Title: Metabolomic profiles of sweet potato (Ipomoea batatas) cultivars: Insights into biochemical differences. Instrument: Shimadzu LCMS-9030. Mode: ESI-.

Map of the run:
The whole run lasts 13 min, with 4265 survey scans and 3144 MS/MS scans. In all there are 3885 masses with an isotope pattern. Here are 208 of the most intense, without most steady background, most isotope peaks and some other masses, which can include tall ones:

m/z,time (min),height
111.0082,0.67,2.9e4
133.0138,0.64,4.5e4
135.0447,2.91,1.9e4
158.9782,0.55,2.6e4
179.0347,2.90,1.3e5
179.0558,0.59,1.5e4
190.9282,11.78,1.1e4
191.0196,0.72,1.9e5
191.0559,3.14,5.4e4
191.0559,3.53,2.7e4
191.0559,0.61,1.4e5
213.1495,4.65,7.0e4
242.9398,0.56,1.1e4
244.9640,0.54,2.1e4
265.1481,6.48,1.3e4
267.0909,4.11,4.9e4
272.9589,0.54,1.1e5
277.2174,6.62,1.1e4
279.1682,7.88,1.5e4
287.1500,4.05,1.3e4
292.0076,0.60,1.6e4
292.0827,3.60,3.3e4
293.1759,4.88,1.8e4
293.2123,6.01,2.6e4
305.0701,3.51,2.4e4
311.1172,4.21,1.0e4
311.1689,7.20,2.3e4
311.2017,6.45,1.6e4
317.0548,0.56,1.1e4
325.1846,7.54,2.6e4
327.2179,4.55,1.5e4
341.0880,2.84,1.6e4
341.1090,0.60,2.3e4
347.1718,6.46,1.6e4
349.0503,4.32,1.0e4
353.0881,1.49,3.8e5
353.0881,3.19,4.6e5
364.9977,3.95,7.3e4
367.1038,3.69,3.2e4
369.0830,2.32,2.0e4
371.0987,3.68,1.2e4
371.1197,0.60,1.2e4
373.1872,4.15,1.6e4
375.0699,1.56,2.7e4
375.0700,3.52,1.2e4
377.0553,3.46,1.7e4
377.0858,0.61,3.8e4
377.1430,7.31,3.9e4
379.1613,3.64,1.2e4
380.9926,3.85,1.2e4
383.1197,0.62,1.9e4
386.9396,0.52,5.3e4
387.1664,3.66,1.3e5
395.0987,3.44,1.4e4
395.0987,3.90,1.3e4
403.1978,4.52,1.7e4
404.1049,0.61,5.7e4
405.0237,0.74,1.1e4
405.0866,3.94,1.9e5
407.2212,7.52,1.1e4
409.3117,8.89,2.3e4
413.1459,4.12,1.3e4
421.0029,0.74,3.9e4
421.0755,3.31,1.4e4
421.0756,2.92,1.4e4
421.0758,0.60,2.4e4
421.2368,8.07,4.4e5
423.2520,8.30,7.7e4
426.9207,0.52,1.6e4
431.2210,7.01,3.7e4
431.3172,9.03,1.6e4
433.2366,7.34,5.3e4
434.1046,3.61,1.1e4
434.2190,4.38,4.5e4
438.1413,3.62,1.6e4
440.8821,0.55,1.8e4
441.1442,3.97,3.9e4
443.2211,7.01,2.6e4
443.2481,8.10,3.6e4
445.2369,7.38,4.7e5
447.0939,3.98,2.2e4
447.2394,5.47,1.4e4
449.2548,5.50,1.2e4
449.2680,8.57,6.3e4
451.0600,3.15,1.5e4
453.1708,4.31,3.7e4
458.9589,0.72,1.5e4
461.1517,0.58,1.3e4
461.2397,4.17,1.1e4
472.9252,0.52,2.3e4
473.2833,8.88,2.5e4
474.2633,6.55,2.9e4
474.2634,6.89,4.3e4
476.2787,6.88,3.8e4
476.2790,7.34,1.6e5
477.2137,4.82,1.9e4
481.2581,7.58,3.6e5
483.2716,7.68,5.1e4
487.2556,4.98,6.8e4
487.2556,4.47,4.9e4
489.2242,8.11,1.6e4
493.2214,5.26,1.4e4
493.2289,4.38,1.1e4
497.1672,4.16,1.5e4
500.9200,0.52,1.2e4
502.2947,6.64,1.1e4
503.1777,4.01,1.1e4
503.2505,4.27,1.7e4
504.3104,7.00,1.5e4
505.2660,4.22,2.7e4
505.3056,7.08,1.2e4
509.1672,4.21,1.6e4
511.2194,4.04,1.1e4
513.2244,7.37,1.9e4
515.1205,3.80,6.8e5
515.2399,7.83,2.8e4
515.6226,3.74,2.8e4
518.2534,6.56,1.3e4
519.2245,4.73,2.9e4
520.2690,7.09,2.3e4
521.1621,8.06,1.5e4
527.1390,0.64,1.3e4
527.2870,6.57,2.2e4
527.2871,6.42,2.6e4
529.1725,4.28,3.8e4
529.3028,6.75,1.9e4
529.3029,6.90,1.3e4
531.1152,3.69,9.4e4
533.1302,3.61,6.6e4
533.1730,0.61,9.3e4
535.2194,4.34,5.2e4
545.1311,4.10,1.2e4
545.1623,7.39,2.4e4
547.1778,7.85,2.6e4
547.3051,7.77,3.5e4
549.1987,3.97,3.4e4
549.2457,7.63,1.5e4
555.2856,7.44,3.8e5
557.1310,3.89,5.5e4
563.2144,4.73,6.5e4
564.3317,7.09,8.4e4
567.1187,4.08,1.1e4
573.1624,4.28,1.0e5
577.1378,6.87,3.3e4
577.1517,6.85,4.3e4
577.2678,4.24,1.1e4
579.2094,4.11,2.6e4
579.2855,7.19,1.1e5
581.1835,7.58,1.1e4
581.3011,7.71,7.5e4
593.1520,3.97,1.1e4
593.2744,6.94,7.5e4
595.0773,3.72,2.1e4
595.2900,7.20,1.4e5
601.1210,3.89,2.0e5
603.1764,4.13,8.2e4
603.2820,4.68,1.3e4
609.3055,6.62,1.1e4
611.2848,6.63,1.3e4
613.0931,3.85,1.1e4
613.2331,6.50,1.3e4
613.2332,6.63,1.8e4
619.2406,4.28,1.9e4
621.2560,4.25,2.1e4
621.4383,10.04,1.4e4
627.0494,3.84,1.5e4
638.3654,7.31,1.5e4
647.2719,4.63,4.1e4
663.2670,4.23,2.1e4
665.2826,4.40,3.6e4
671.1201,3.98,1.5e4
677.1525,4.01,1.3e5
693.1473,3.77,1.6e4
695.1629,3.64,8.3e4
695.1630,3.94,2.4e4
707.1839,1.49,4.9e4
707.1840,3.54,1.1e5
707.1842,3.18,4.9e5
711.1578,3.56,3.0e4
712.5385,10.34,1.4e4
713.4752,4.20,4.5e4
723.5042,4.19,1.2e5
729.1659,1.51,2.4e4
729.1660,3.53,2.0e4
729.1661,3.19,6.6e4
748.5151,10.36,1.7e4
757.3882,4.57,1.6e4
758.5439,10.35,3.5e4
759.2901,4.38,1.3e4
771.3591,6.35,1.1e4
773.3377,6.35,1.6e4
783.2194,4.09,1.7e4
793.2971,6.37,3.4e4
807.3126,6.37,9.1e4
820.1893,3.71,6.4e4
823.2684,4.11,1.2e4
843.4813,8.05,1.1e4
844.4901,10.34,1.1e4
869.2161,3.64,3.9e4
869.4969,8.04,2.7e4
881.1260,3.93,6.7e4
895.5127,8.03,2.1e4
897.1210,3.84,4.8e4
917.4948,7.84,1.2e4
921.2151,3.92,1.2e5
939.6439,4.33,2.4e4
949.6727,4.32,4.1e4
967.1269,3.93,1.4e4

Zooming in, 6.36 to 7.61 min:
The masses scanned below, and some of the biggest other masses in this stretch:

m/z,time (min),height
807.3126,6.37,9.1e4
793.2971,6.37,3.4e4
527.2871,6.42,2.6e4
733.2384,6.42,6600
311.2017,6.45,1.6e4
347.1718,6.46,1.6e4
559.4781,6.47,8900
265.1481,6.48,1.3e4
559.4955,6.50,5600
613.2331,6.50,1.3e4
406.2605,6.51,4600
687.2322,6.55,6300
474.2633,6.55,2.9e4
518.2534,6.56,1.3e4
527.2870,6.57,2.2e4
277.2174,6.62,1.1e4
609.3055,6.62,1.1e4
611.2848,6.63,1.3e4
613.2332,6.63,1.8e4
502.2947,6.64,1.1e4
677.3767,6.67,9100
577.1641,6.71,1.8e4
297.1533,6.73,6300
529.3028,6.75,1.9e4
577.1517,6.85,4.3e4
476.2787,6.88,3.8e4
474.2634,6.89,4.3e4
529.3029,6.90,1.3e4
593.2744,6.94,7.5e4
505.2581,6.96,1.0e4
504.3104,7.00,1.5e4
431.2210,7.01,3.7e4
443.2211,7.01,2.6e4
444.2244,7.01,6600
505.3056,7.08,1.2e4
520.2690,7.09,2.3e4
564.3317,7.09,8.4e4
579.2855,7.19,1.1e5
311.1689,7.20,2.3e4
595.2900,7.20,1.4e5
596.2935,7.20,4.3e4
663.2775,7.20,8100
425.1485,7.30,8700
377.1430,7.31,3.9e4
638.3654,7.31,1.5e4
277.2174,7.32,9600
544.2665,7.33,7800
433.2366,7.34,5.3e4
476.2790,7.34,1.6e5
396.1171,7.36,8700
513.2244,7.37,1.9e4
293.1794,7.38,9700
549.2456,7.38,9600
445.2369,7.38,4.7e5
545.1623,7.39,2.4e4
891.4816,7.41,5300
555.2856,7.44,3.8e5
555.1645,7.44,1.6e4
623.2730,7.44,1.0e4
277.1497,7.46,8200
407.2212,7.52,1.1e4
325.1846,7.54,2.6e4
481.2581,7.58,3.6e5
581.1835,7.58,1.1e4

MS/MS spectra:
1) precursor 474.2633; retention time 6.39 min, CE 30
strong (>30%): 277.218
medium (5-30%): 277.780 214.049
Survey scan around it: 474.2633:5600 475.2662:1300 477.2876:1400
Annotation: Probably LPE 18:3, C23H42NO7P, as [M-H]-. (p = 0.81).
Fragment ions: 214.049 C5H13NO6P-; 277.218 C18H29O2-

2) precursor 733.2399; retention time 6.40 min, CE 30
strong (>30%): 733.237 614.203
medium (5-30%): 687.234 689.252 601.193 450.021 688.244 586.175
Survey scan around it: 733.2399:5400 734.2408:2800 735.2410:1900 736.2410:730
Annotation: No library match. Tentative formulas, best first: C41H37N2O11-, score 0.21. Mass differences fit CH2O2 to 687.234.

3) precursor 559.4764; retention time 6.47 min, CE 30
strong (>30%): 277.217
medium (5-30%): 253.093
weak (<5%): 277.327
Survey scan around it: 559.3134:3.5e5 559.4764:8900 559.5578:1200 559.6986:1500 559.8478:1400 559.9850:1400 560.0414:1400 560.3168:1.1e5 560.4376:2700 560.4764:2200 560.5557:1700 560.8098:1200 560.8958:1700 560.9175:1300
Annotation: [M-H]- of C36H64O4; a weak lead is CCC=CCC=CCC=CCCCCCCCC(=O)OC(CCCCCCCC)CCCCCCCCC(=O)O or something close to it. (p = 0.52) The spectrum may be mixed.
Fragment ions: 277.217 C18H29O2-

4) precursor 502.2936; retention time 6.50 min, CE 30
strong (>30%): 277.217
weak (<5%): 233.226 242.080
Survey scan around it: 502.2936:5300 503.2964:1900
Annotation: C25H45NO7P-; most likely C25H46NO7P as [M-H]-. No structure assigned. (p = 0.97).
Fragment ions: 277.217 C18H29O2-
Possible structures for C25H46NO7P [M-H]- (probability): CCC=CCC=CCC=CCCCCCCCC(=O)OCC(O)COP(=O)(O)OCCN(C)C (0.43); not listed (0.57)

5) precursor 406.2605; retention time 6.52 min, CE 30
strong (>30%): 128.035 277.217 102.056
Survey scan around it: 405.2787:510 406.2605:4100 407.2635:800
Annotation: The ion is C23H36NO5-. (p = 1.00).
Fragment ions: 102.056 C4H8NO2-; 128.035 C5H6NO3-; 277.217 C18H29O2-

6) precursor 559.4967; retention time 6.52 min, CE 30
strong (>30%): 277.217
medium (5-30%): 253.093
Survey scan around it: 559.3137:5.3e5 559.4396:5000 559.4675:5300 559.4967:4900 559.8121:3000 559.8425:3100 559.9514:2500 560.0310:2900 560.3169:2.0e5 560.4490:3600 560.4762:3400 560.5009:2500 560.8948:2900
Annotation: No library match. Tentative formulas, best first: C33H67O6-, score 0.18. The spectrum may be mixed.

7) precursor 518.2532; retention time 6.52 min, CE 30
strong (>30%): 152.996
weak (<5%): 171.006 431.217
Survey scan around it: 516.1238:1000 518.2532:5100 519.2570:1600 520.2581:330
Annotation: Lipid LPS 18:3 (C24H42NO9P, [M-H]-); chains and positions are not fixed. (p = 0.96).
Fragment ions: 152.996 C3H6O5P-; 171.006 C3H8O6P-

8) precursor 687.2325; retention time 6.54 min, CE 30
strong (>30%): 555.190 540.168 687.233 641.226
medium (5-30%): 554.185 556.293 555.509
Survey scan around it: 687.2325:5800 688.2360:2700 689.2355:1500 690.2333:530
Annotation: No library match. No confident formula. Mass differences fit CH2O2 to 641.226, C5H8O4 to 555.190.

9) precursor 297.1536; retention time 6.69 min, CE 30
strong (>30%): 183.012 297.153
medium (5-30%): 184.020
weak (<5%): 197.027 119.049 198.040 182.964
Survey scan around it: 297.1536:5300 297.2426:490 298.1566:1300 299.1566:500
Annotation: C16H25O3S-; most likely C16H26O3S as [M-H]-. No structure assigned. (p = 1.00).
Fragment ions: 183.012 C8H7O3S-; 197.027 C9H9O3S-; 297.153 C16H25O3S- precursor
Possible structures for C16H26O3S [M-H]- (probability): 4-decan-3-ylbenzenesulfonic acid, CCCCCCCC(CC)c1ccc(S(=O)(=O)O)cc1 (0.19); 4-decan-2-ylbenzenesulfonic acid, CCCCCCCCC(C)c1ccc(S(=O)(=O)O)cc1 (0.07); 4-decylbenzenesulfonic acid, CCCCCCCCCCc1ccc(S(=O)(=O)O)cc1 (0.05); 4-decan-5-ylbenzenesulfonic acid, CCCCCC(CCCC)c1ccc(S(=O)(=O)O)cc1 (0.04); C10-LAS, CCCCCCC(CCC)c1ccc(S(=O)(=O)O)cc1 (0.04); not listed (0.61)

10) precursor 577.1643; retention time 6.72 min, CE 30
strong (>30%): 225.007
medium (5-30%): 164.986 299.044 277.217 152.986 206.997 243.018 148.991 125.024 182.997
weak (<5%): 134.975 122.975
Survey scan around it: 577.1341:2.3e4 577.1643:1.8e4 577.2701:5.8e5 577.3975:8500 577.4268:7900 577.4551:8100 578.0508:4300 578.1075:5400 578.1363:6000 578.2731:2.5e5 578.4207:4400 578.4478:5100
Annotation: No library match. Tentative formulas, best first: C19H34N2O16P-, score 0.31. Low-mass fragments fit 125.024 C6H5O3-. The spectrum may be mixed.

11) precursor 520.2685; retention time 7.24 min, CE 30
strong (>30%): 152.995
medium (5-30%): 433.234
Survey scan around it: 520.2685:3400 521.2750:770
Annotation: The ion is C24H43NO9P-. (p = 1.00). Likely class: Glycerophospholipids.
Fragment ions: 152.995 C3H6O5P-; 433.234 C21H38O7P- loss of C3H5NO2

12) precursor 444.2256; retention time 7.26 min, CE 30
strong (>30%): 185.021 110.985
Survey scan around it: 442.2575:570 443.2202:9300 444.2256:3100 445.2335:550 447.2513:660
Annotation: Best ion formula, uncertain: C22H36O7P-. What was isolated is the M+1 isotope of that ion. (p = 0.72)

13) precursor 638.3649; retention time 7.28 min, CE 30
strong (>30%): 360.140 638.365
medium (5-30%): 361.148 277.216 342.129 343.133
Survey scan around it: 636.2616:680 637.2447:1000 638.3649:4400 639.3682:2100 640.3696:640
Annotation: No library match. Tentative formulas, best first: C44H48NO3-, score 0.37.

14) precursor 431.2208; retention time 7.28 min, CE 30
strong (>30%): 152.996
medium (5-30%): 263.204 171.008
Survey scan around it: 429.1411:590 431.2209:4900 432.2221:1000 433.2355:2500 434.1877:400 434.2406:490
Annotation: C21H36O7P-; most likely C21H37O7P as [M-H]-. No structure assigned. (p = 0.99).
Fragment ions: 152.996 C3H6O5P-

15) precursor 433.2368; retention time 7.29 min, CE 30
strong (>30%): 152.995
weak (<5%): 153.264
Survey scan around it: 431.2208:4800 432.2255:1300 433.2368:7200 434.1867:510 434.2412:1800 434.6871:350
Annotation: Tentatively the lipid LPA 18:2 (C21H39O7P, [M-H]-). This scan alone may not settle the call. (p = 0.67).
Fragment ions: 152.995 C3H6O5P-

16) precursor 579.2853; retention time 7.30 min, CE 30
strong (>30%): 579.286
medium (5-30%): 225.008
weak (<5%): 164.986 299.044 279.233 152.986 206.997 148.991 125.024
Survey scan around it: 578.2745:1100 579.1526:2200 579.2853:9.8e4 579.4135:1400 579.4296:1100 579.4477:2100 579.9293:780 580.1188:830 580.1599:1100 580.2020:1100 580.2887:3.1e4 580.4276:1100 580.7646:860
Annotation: Probably SQMG 18:2, C27H48O11S, as [M-H]-. (p = 0.73).
Fragment ions: 125.024 C6H5O3-; 148.991 C4H5O4S-; 152.986 C3H5O5S-; 164.986 C4H5O5S-; 206.997 C6H7O6S-; 225.008 C6H9O7S-; 279.233 C18H31O2-; 299.044 C9H15O9S-; 579.286 C27H47O11S- precursor

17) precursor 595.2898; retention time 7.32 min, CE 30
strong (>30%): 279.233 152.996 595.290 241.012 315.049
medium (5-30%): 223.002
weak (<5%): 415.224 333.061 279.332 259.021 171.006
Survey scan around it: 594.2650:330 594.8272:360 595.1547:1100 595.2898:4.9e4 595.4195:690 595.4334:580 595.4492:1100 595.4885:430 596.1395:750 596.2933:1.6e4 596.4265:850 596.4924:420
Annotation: lysophosphatidylinositol; LPI 18:2; C27H49O12P; [M-H]-.
Fragment ions: 152.996 C3H6O5P-; 241.012 C6H10O8P-; 279.233 C18H31O2-; 315.049 C9H16O10P-; 415.224 C21H36O6P-; 595.290 C27H48O12P- precursor

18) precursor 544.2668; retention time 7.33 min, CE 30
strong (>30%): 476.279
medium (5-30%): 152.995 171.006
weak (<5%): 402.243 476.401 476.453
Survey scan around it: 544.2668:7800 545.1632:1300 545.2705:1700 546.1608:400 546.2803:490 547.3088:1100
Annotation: [M-H+HCOONa]- of C23H44NO7P; a weak lead is GP-NAE 18:2, CCCCCC=CCC=CCCCCCCCC(=O)NCCOP(=O)(O)OCC(O)CO or something close to it. Another ion of the same compound would help confirm this. (p = 0.53).
Fragment ions: 476.279 C23H43NO7P- loss of CHNaO2

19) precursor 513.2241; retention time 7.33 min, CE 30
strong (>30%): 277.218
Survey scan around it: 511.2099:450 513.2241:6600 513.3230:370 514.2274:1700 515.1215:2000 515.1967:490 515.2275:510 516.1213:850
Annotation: C23H39NaO9P-; most likely C22H39O7P as [M-H+HCOONa]-. No structure assigned. Another ion of the same compound would help confirm this. (p = 0.91).
Fragment ions: 277.218 C18H29O2-

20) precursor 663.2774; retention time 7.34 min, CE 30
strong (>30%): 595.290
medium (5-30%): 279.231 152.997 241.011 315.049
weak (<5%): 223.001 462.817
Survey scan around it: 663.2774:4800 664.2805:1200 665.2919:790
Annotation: Comes out with scan 17, and together they fit one molecule, C27H49O12P, as [M-H]- there and [M-H+HCOONa]- here. Probably LPI 18:2, C27H49O12P, as [M-H+HCOONa]-. Another ion of the same compound would help confirm this. (p = 0.88).
Fragment ions: 279.231 C18H31O2-; 595.290 C27H48O12P- loss of CHNaO2

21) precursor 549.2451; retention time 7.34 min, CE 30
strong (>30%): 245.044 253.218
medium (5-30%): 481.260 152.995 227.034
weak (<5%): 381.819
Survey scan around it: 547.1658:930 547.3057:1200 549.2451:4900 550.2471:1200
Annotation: Probably LPA 18:1, C21H41O7P, as [M+CF3COO]-. Another ion of the same compound would help confirm this. (p = 0.80).
Fragment ions: 253.218 C16H29O2-

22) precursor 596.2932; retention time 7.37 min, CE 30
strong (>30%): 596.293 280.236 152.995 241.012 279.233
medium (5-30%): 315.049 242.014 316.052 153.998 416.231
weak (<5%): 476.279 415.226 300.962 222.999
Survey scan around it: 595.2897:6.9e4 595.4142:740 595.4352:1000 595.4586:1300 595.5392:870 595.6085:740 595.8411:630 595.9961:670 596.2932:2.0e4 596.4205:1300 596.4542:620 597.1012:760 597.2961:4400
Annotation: The ion is C27H48O12P-. What was isolated is the M+1 isotope of that ion. (p = 0.98)

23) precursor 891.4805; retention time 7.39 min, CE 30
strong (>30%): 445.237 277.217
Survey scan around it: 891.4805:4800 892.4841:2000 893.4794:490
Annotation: Comes out with scan 19, and together they fit one molecule, C22H39O7P, as [M-H+HCOONa]- there and [2M-H]- here. So this ion is probably C44H77O14P2-.
Fragment ions: 277.217 C18H29O2-

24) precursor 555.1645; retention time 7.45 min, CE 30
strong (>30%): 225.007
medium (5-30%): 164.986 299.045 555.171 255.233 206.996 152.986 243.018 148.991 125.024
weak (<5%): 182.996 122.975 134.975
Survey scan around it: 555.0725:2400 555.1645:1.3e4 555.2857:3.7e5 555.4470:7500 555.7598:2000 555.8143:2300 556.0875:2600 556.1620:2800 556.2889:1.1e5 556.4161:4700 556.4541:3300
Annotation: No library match. Tentative formulas, best first: C24H31N2O11S-, score 0.11. The spectrum may be mixed.

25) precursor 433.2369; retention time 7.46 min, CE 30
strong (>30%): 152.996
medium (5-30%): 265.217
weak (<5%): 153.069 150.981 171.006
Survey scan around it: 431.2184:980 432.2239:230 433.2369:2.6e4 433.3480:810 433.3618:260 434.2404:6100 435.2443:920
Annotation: Probably LPA 18:2, C21H39O7P, as [M-H]-. (p = 0.83).
Fragment ions: 152.996 C3H6O5P-; 265.217 C17H29O2-

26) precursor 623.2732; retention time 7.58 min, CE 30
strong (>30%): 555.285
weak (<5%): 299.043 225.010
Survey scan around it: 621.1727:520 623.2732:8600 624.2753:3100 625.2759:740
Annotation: C26H48NaO13S-; most likely C25H48O11S as [M-H+HCOONa]-. No structure assigned. Another ion of the same compound would help confirm this. (p = 0.92).
Fragment ions: 555.285 C25H47O11S- loss of CHNaO2

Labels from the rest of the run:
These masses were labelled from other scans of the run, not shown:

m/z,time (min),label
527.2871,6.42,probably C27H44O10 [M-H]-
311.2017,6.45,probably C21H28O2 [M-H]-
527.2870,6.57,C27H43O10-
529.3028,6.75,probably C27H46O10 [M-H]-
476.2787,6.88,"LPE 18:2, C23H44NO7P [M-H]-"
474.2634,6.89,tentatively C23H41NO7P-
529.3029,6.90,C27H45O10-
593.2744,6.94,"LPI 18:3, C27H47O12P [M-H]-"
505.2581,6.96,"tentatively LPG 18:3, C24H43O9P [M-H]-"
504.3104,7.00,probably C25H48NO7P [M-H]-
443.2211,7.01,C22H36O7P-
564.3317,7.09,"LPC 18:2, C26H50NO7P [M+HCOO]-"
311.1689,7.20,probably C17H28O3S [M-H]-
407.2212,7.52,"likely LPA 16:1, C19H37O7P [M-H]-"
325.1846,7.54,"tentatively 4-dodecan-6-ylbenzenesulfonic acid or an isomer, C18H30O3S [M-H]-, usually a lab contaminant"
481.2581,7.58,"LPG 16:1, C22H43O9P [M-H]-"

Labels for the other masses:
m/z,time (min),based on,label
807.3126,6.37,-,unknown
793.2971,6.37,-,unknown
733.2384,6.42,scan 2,unknown
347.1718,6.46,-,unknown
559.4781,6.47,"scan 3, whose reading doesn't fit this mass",unknown
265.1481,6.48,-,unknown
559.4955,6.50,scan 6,unknown
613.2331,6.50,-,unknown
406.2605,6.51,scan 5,C23H36NO5-
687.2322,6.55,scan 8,unknown
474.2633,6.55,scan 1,"likely LPE 18:3, C23H42NO7P [M-H]-"
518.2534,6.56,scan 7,"LPS 18:3, C24H42NO9P [M-H]-"
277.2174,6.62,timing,probably an in-source fragment of the molecule that gives 502.2947 (C25H46NO7P)
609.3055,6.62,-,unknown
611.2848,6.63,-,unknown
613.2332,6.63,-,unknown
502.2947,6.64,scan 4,probably C25H46NO7P [M-H]-
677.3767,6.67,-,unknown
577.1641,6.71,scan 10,unknown
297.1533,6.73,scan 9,probably C16H26O3S [M-H]-
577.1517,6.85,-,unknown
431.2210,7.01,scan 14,probably C21H37O7P [M-H]-
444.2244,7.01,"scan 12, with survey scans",probably an isotope peak of 443.2211
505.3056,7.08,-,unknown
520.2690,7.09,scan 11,C24H43NO9P-
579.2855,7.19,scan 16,"likely SQMG 18:2, C27H48O11S [M-H]-"
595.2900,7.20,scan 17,"LPI 18:2, C27H49O12P [M-H]-"
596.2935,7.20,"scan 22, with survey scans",probably an isotope peak of 595.2900
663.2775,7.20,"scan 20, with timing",probably [M-H+HCOONa]- of the molecule that gives 595.2900 (LPI 18:2)
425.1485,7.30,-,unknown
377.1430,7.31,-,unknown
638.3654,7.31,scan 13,unknown
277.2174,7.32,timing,probably an in-source fragment of the molecule that gives 513.2244 (C22H39O7P)
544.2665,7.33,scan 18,"tentatively GP-NAE 18:2 or an isomer, C23H44NO7P [M-H+HCOONa]-"
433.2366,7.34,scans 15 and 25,"likely LPA 18:2, C21H39O7P [M-H]-"
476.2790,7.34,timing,probably [M-H]- of the molecule that gives 544.2665 (tentatively GP-NAE 18:2 or an isomer)
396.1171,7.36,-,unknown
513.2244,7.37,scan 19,probably C22H39O7P [M-H+HCOONa]-
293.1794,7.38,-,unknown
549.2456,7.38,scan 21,"likely LPA 18:1, C21H41O7P [M+CF3COO]-"
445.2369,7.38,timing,probably [M-H]- of the molecule that gives 513.2244 (C22H39O7P)
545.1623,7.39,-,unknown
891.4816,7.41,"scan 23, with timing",probably [2M-H]- of the molecule that gives 513.2244 (C22H39O7P)
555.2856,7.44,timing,probably [M-H]- of the molecule that gives 623.2730 (C25H48O11S)
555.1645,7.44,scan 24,unknown
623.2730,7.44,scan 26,probably C25H48O11S [M-H+HCOONa]-
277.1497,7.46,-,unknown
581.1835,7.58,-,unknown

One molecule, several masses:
- At 6.64 min, 2 masses probably come from one molecule, C25H46NO7P: 502.2947 [M-H]- and 277.2174 fragment.
- At 7.20 min, 2 masses probably come from one molecule, LPI 18:2 (C27H49O12P): 595.2900 [M-H]- and 663.2775 [M-H+HCOONa]-.
- At 7.33 min, 2 masses probably come from one molecule, tentatively GP-NAE 18:2 or an isomer (C23H44NO7P): 544.2665 [M-H+HCOONa]- and 476.2790 [M-H]-.
- At 7.37 min, 4 masses probably come from one molecule, C22H39O7P: 513.2244 [M-H+HCOONa]-, 445.2369 [M-H]-, 891.4816 [2M-H]- and 277.2174 fragment.
- At 7.44 min, 2 masses probably come from one molecule, C25H48O11S: 623.2730 [M-H+HCOONa]- and 555.2856 [M-H]-.